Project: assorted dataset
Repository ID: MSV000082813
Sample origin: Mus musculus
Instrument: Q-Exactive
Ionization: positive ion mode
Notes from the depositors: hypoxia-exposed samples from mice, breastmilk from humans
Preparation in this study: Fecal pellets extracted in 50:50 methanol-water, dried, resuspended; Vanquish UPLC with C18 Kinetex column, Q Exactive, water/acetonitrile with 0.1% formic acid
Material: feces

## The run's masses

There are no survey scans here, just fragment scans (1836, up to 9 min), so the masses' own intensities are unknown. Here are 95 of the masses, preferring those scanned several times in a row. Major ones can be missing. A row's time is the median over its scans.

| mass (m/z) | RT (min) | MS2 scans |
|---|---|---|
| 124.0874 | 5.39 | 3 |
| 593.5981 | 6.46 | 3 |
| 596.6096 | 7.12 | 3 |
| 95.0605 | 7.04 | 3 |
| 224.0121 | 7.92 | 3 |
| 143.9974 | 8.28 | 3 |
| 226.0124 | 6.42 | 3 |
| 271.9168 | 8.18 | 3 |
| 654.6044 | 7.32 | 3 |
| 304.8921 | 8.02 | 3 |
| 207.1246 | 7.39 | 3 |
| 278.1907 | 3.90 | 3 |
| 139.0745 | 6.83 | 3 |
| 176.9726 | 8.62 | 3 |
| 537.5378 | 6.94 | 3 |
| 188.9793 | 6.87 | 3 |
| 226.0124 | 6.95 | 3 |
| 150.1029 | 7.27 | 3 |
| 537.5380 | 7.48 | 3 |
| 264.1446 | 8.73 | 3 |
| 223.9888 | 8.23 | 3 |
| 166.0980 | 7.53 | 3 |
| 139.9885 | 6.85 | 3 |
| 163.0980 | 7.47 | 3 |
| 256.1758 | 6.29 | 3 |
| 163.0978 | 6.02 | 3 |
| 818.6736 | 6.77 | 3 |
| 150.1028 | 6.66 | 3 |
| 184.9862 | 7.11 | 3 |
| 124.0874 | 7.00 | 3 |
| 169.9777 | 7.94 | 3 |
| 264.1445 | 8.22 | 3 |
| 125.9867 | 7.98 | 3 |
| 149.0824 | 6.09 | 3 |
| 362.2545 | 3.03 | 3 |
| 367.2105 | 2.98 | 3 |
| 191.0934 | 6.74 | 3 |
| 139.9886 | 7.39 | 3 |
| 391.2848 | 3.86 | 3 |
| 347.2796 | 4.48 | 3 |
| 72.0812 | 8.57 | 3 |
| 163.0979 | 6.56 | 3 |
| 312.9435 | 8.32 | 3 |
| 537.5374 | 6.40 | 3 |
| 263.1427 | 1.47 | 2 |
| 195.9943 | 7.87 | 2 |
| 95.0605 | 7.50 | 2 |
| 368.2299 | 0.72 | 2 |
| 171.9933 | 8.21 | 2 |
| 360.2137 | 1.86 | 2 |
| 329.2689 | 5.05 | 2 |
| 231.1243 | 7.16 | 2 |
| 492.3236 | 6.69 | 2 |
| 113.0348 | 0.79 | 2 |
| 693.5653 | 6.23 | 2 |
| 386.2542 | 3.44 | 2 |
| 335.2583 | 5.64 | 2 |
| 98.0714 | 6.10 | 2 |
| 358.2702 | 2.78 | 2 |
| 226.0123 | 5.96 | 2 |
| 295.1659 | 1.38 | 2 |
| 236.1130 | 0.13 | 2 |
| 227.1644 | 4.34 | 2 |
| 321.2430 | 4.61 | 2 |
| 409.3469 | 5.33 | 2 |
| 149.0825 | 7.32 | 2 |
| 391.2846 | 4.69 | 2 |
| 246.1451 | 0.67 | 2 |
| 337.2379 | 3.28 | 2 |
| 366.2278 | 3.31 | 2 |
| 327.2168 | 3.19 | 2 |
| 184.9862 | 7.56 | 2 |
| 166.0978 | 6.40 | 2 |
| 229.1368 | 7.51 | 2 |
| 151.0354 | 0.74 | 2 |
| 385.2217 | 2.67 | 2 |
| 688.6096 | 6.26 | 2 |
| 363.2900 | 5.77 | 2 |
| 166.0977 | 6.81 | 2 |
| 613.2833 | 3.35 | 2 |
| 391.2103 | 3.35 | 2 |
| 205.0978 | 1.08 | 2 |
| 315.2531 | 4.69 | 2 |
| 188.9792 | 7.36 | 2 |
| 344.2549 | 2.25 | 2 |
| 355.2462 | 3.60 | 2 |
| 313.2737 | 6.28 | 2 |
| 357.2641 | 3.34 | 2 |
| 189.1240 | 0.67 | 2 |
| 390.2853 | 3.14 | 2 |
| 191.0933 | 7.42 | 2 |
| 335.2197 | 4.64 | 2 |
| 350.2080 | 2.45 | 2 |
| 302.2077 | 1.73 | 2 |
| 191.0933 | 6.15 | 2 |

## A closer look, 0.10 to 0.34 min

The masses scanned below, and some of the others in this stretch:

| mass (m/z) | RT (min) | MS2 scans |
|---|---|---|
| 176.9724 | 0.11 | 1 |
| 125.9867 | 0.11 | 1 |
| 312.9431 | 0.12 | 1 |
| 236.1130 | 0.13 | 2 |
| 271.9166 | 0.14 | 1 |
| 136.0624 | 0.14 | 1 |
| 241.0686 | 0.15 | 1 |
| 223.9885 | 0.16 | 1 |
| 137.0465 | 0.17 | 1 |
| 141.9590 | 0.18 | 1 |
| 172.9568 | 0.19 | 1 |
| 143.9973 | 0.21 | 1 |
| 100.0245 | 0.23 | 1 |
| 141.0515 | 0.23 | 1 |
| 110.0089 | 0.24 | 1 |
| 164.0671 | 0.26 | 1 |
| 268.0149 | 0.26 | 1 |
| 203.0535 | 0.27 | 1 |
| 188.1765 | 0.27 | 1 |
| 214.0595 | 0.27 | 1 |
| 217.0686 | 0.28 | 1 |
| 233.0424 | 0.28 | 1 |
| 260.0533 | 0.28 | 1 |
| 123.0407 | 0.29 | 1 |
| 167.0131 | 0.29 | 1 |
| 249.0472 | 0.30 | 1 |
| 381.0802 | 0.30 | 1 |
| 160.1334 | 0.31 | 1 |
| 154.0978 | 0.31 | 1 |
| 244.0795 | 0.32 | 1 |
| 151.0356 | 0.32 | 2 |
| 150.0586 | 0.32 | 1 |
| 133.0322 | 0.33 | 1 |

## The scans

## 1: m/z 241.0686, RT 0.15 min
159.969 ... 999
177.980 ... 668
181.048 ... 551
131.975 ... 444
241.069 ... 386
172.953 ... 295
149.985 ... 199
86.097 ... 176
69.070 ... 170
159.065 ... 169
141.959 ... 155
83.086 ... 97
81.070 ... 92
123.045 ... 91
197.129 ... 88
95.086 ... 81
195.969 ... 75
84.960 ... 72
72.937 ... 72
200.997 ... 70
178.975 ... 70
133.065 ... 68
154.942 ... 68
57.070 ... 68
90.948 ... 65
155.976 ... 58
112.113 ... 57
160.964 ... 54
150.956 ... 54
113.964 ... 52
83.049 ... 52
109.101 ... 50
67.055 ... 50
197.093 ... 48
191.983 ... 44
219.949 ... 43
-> Precursor loses C2H4O2 to 181.048. Small ions: 83.086 C6H11+, 83.049 C5H7O+, 81.070 C6H9+, 69.070 C5H9+, 57.070 C4H9+.

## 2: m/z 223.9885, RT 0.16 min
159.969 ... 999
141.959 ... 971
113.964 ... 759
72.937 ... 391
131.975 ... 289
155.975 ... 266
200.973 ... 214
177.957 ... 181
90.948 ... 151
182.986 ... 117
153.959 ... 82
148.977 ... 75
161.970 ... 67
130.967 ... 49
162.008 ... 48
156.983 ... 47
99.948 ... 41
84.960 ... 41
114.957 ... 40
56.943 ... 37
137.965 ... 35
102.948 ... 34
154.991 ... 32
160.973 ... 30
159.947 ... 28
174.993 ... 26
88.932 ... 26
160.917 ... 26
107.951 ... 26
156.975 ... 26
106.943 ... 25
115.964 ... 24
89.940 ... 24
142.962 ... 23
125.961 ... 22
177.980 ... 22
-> Reads as inorganic or metal-containing ion. Estimated probability 0.80.

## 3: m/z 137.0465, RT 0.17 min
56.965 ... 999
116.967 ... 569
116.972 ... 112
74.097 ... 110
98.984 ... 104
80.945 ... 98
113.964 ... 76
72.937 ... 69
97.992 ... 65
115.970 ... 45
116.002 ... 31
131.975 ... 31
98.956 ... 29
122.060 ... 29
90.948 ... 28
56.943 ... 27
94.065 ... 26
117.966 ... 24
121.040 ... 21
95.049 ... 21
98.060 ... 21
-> Best ion formula, uncertain: C5H5N4O+. A better scan would help confirm this. Some main peaks are unassigned, so the spectrum may be mixed.

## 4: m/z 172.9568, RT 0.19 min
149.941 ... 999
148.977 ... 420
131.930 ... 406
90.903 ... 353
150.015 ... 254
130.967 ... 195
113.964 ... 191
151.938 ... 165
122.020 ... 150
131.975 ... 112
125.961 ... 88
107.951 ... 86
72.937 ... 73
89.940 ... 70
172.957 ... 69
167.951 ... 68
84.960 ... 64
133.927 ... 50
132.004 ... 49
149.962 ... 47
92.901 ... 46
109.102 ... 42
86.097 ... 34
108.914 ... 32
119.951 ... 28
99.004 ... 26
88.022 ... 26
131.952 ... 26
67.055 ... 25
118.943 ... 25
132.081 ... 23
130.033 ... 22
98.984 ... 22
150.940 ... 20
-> Reads as inorganic or metal-containing ion. Estimated probability 0.80.

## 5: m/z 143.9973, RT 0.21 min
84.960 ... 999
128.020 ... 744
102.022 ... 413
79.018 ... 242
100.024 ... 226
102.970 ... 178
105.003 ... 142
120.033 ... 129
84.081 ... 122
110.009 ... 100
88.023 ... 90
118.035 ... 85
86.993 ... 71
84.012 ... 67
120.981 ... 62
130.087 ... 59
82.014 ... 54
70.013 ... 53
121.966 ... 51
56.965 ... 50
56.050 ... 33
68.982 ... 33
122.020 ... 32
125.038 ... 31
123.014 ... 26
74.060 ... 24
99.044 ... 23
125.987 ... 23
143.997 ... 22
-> Small ions: 79.018 C5H3O+.

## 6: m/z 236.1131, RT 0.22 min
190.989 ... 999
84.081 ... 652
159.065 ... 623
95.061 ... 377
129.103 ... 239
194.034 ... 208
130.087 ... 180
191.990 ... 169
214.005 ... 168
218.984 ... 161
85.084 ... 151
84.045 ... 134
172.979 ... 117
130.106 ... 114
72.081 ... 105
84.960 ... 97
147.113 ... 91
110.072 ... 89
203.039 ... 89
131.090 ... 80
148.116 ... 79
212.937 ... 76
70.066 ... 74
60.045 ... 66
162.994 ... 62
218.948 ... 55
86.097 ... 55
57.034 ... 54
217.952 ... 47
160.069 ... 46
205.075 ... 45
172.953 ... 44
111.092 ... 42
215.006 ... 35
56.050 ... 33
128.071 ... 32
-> Best ion formula, uncertain: C9H18NO6+. Some main peaks are unassigned, so the spectrum may be mixed.

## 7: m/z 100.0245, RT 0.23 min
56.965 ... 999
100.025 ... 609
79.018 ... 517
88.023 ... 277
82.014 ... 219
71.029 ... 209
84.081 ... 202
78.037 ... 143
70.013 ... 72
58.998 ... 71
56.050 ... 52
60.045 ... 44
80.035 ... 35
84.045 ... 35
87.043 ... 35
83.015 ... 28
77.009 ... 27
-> Precursor loses H2O to 82.014.

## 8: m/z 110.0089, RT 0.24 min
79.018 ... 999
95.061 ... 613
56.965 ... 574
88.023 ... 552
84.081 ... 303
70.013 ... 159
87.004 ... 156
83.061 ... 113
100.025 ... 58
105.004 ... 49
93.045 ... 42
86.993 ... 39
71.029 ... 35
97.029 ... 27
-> Not annotated.

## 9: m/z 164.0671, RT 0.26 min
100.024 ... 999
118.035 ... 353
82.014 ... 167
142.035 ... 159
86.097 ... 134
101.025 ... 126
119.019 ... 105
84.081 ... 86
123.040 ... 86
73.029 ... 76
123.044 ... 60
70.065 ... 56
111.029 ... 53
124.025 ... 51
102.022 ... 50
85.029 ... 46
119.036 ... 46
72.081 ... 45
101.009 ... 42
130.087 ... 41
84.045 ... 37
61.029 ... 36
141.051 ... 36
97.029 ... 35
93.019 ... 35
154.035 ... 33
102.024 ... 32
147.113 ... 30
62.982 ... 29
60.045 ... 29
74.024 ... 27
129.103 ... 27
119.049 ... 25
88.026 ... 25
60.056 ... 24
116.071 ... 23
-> Likely magnesium adduct ion: MgC6H10N3O+. A better scan would help confirm this. Estimated probability 0.85.

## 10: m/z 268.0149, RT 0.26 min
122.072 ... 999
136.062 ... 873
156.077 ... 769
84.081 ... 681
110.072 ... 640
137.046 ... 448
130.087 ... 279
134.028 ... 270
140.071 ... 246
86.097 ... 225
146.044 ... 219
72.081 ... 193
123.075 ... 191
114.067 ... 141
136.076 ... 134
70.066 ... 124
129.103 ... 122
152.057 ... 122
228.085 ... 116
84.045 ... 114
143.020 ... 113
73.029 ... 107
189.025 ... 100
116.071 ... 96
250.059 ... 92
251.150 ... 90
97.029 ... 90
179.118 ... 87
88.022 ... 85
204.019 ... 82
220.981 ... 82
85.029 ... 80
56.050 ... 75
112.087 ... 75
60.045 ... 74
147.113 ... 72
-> Small ions: 137.046 C5H5N4O+, 60.045 C2H6NO+, 56.050 C3H6N+.

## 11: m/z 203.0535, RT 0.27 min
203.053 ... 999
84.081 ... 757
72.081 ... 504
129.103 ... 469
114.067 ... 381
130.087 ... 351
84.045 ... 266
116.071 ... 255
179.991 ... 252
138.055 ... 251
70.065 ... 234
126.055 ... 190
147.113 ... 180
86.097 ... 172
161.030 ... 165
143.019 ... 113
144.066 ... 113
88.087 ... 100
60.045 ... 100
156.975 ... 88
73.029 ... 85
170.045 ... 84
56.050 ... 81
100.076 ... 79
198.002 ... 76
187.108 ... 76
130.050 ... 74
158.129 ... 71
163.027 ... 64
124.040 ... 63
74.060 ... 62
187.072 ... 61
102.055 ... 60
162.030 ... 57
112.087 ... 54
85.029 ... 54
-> Small ions: 138.055 C7H8NO2+, 130.050 C5H8NO3+, 126.055 C6H8NO2+, 124.040 C6H6NO2+, 85.029 C4H5O2+, 84.045 C4H6NO+, 73.029 C3H5O2+, 60.045 C2H6NO+, 56.050 C3H6N+. Commonly read as 84.045 (glutamate or glutamine fragment), though other structures fit.

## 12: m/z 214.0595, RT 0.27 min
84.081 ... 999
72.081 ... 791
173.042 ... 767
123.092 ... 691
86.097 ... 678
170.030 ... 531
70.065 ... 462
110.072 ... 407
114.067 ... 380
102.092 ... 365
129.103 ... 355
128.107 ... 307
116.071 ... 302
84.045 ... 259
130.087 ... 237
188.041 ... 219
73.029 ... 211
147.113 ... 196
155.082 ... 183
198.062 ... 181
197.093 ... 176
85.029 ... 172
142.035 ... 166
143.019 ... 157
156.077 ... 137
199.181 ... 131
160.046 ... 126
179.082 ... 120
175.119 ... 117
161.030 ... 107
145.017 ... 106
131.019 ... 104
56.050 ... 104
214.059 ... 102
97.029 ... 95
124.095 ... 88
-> Tentatively Citrulline, NC(=O)NCCCC(N)C(=O)O (C6H13N3O3, [M+K]+). This spectrum alone may not be enough to confirm it. Estimated probability 0.52.
Chance of each structure for C6H13N3O3 [M+K]+:
- Citrulline, NC(=O)NCCCC(N)C(=O)O 0.52
- not listed 0.48
Peak assignments:
- 214.059 C6H13KN3O3+ (precursor)
- 156.077 C6H10N3O2+
- 130.087 C6H12NO2+ (loss of HKN2O)
- 129.103 C6H13N2O+ (loss of KNO2)
- 116.071 C5H10NO2+ (loss of CH3KN2O)
- 114.067 C4H8N3O+ (loss of C2H5KO2)
- 110.072 C5H8N3+
- 102.092 C5H12NO+ (loss of CHKN2O2)
- 97.029 C5H5O2+
- 86.097 C5H12N+ (loss of CHKN2O3)
- 85.029 C4H5O2+ (loss of C2H8KN3O)
- 84.081 C5H10N+ (loss of CH3KN2O3)
- 84.045 C4H6NO+ (loss of C2H7KN2O2)
- 73.029 C3H5O2+ (loss of C3H8KN3O)
- 72.081 C4H10N+ (loss of C2H3KN2O3)
- 70.065 C4H8N+ (loss of C2H5KN2O3)
- 56.050 C3H6N+ (loss of C3H7KN2O3)

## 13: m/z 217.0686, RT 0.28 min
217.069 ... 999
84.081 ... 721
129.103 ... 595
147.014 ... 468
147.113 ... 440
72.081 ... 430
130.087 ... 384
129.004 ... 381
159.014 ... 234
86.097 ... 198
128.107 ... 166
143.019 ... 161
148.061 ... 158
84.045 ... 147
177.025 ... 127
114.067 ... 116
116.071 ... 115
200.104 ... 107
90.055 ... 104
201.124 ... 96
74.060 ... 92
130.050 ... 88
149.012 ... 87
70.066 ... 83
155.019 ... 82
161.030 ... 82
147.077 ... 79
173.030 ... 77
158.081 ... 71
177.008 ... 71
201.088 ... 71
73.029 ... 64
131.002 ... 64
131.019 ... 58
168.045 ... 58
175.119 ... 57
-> Small ions: 148.061 C5H10NO4+, 147.077 C5H11N2O3+, 114.067 C4H8N3O+, 84.045 C4H6NO+, 74.060 C3H8NO+, 73.029 C3H5O2+, 70.066 C4H8N+. Commonly read as 84.045 (glutamate or glutamine fragment), though other structures fit.

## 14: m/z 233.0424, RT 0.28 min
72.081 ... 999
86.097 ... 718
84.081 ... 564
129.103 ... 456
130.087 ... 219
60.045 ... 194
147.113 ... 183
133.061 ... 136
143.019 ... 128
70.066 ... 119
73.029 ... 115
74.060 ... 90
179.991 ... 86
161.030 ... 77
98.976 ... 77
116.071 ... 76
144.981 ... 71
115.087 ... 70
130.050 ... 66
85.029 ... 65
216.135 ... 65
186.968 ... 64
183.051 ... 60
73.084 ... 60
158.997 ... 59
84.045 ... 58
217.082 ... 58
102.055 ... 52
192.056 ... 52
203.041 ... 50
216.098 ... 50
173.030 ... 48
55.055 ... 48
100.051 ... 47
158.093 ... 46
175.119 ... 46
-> Small ions: 130.050 C5H8NO3+, 116.071 C5H10NO2+, 102.055 C4H8NO2+, 85.029 C4H5O2+, 84.081 C5H10N+, 84.045 C4H6NO+, 74.060 C3H8NO+, 73.029 C3H5O2+, 72.081 C4H10N+, 70.066 C4H8N+, 60.045 C2H6NO+. Commonly read as 84.081 (lysine or pipecolate immonium), though other structures fit.

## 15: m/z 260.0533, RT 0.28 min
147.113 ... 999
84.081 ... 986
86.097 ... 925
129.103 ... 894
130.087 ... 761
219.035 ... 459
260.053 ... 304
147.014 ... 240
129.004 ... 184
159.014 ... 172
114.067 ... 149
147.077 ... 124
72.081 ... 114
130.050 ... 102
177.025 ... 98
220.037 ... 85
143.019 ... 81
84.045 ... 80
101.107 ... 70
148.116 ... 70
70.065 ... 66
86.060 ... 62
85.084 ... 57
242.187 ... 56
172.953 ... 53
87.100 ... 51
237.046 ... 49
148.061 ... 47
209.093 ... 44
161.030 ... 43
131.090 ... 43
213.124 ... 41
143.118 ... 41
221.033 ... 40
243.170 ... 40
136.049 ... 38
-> Best ion formula, uncertain: C6H15NO8P+. This spectrum alone may not be enough to confirm it.

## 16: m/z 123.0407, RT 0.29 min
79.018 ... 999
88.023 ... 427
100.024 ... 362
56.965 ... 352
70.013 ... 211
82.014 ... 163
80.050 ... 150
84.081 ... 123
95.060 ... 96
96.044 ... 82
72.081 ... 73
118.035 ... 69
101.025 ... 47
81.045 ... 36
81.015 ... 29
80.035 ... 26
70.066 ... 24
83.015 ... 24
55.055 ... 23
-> Likely magnesium adduct ion: MgC4H7N2O+. A better scan would help confirm this. Estimated probability 0.73.

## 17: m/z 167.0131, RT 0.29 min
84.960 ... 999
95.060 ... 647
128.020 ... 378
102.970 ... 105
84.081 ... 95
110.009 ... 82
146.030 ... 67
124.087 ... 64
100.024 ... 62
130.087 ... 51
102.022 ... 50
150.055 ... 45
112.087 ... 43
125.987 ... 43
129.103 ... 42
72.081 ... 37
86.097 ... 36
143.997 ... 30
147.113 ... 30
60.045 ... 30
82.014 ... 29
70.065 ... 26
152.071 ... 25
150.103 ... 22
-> Likely calcium adduct ion: CaC5H7N2O2+. A better scan would help confirm this. Estimated probability 0.84.

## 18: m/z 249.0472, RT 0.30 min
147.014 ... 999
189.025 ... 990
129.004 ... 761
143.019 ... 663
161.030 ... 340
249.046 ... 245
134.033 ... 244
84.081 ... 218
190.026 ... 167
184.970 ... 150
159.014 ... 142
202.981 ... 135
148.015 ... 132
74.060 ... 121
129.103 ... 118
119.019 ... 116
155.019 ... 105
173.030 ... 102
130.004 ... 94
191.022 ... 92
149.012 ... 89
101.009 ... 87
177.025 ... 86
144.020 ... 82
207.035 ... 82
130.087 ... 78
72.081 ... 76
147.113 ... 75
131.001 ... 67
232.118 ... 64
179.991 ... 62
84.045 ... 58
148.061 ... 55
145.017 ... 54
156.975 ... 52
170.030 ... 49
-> Small ions: 84.045 C4H6NO+, 74.060 C3H8NO+.

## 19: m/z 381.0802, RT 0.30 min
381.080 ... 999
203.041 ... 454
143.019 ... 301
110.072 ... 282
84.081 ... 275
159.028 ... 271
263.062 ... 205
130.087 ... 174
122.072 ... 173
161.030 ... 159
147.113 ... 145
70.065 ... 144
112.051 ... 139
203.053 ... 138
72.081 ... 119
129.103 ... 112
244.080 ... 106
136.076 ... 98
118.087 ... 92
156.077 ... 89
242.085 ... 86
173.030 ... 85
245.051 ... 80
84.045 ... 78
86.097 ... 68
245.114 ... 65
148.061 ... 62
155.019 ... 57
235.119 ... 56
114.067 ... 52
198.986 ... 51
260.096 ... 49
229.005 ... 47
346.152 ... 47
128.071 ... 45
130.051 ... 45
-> Small ions: 156.077 C6H10N3O2+, 148.061 C5H10NO4+, 147.113 C6H15N2O2+, 136.076 C8H10NO+, 130.087 C6H12NO2+, 130.051 C5H8NO3+, 129.103 C6H13N2O+, 128.071 C6H10NO2+, 122.072 C6H8N3+, 118.087 C5H12NO2+, 114.067 C4H8N3O+, 112.051 C4H6N3O+, 110.072 C5H8N3+, 86.097 C5H12N+, 84.081 C5H10N+, 84.045 C4H6NO+, 72.081 C4H10N+, 70.065 C4H8N+. Commonly read as 136.076 (tyrosine immonium), 110.072 (histidine immonium), 84.081 (lysine or pipecolate immonium), though other structures fit.

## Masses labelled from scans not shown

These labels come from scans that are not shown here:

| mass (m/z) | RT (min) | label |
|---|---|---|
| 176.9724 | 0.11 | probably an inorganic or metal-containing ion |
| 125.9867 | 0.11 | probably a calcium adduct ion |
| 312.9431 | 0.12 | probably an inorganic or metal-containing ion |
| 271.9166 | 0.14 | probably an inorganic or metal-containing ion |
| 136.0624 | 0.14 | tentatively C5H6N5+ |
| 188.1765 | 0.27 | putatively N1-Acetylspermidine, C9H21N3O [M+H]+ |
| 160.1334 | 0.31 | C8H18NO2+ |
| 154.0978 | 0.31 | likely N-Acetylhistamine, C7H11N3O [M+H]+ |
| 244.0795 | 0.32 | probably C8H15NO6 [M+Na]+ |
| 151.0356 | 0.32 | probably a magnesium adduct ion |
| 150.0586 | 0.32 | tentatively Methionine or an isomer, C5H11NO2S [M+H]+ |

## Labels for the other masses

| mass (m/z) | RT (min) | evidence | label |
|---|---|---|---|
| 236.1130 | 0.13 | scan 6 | tentatively C9H18NO6+ (the spectrum may be mixed) |
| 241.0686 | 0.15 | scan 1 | unassigned |
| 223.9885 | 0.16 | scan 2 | probably an inorganic or metal-containing ion |
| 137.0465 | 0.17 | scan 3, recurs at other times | tentatively C5H5N4O+ (the spectrum may be mixed) (perhaps background, or a peak's tail) |
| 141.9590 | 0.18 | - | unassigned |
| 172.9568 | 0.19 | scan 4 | probably an inorganic or metal-containing ion |
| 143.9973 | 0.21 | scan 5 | unassigned |
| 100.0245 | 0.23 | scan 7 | unassigned |
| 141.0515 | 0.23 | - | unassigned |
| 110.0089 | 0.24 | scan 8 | unassigned |
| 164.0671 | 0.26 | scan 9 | probably a magnesium adduct ion |
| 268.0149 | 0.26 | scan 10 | unassigned |
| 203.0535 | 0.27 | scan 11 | unassigned |
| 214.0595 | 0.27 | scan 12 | tentatively Citrulline, C6H13N3O3 [M+K]+ |
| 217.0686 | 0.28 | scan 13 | unassigned |
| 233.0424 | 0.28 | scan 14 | unassigned |
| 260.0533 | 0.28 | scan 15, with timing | tentatively C6H15NO8P+, though it may just be [M+K]+ of the molecule that gives 244.0795 (C8H15NO6) |
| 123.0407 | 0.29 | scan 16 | probably a magnesium adduct ion |
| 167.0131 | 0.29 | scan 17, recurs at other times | probably a calcium adduct ion (perhaps background, or a peak's tail) |
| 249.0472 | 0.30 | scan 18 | unassigned |
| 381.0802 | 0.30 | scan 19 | unassigned |
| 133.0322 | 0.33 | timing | probably [M+H-NH3]+ of the molecule that gives 150.0586 (tentatively Methionine or an isomer) |

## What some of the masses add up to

- At 0.32 min, 2 masses probably come from one molecule, tentatively Methionine or an isomer (C5H11NO2S): 150.0586 [M+H]+ and 133.0322 [M+H-NH3]+.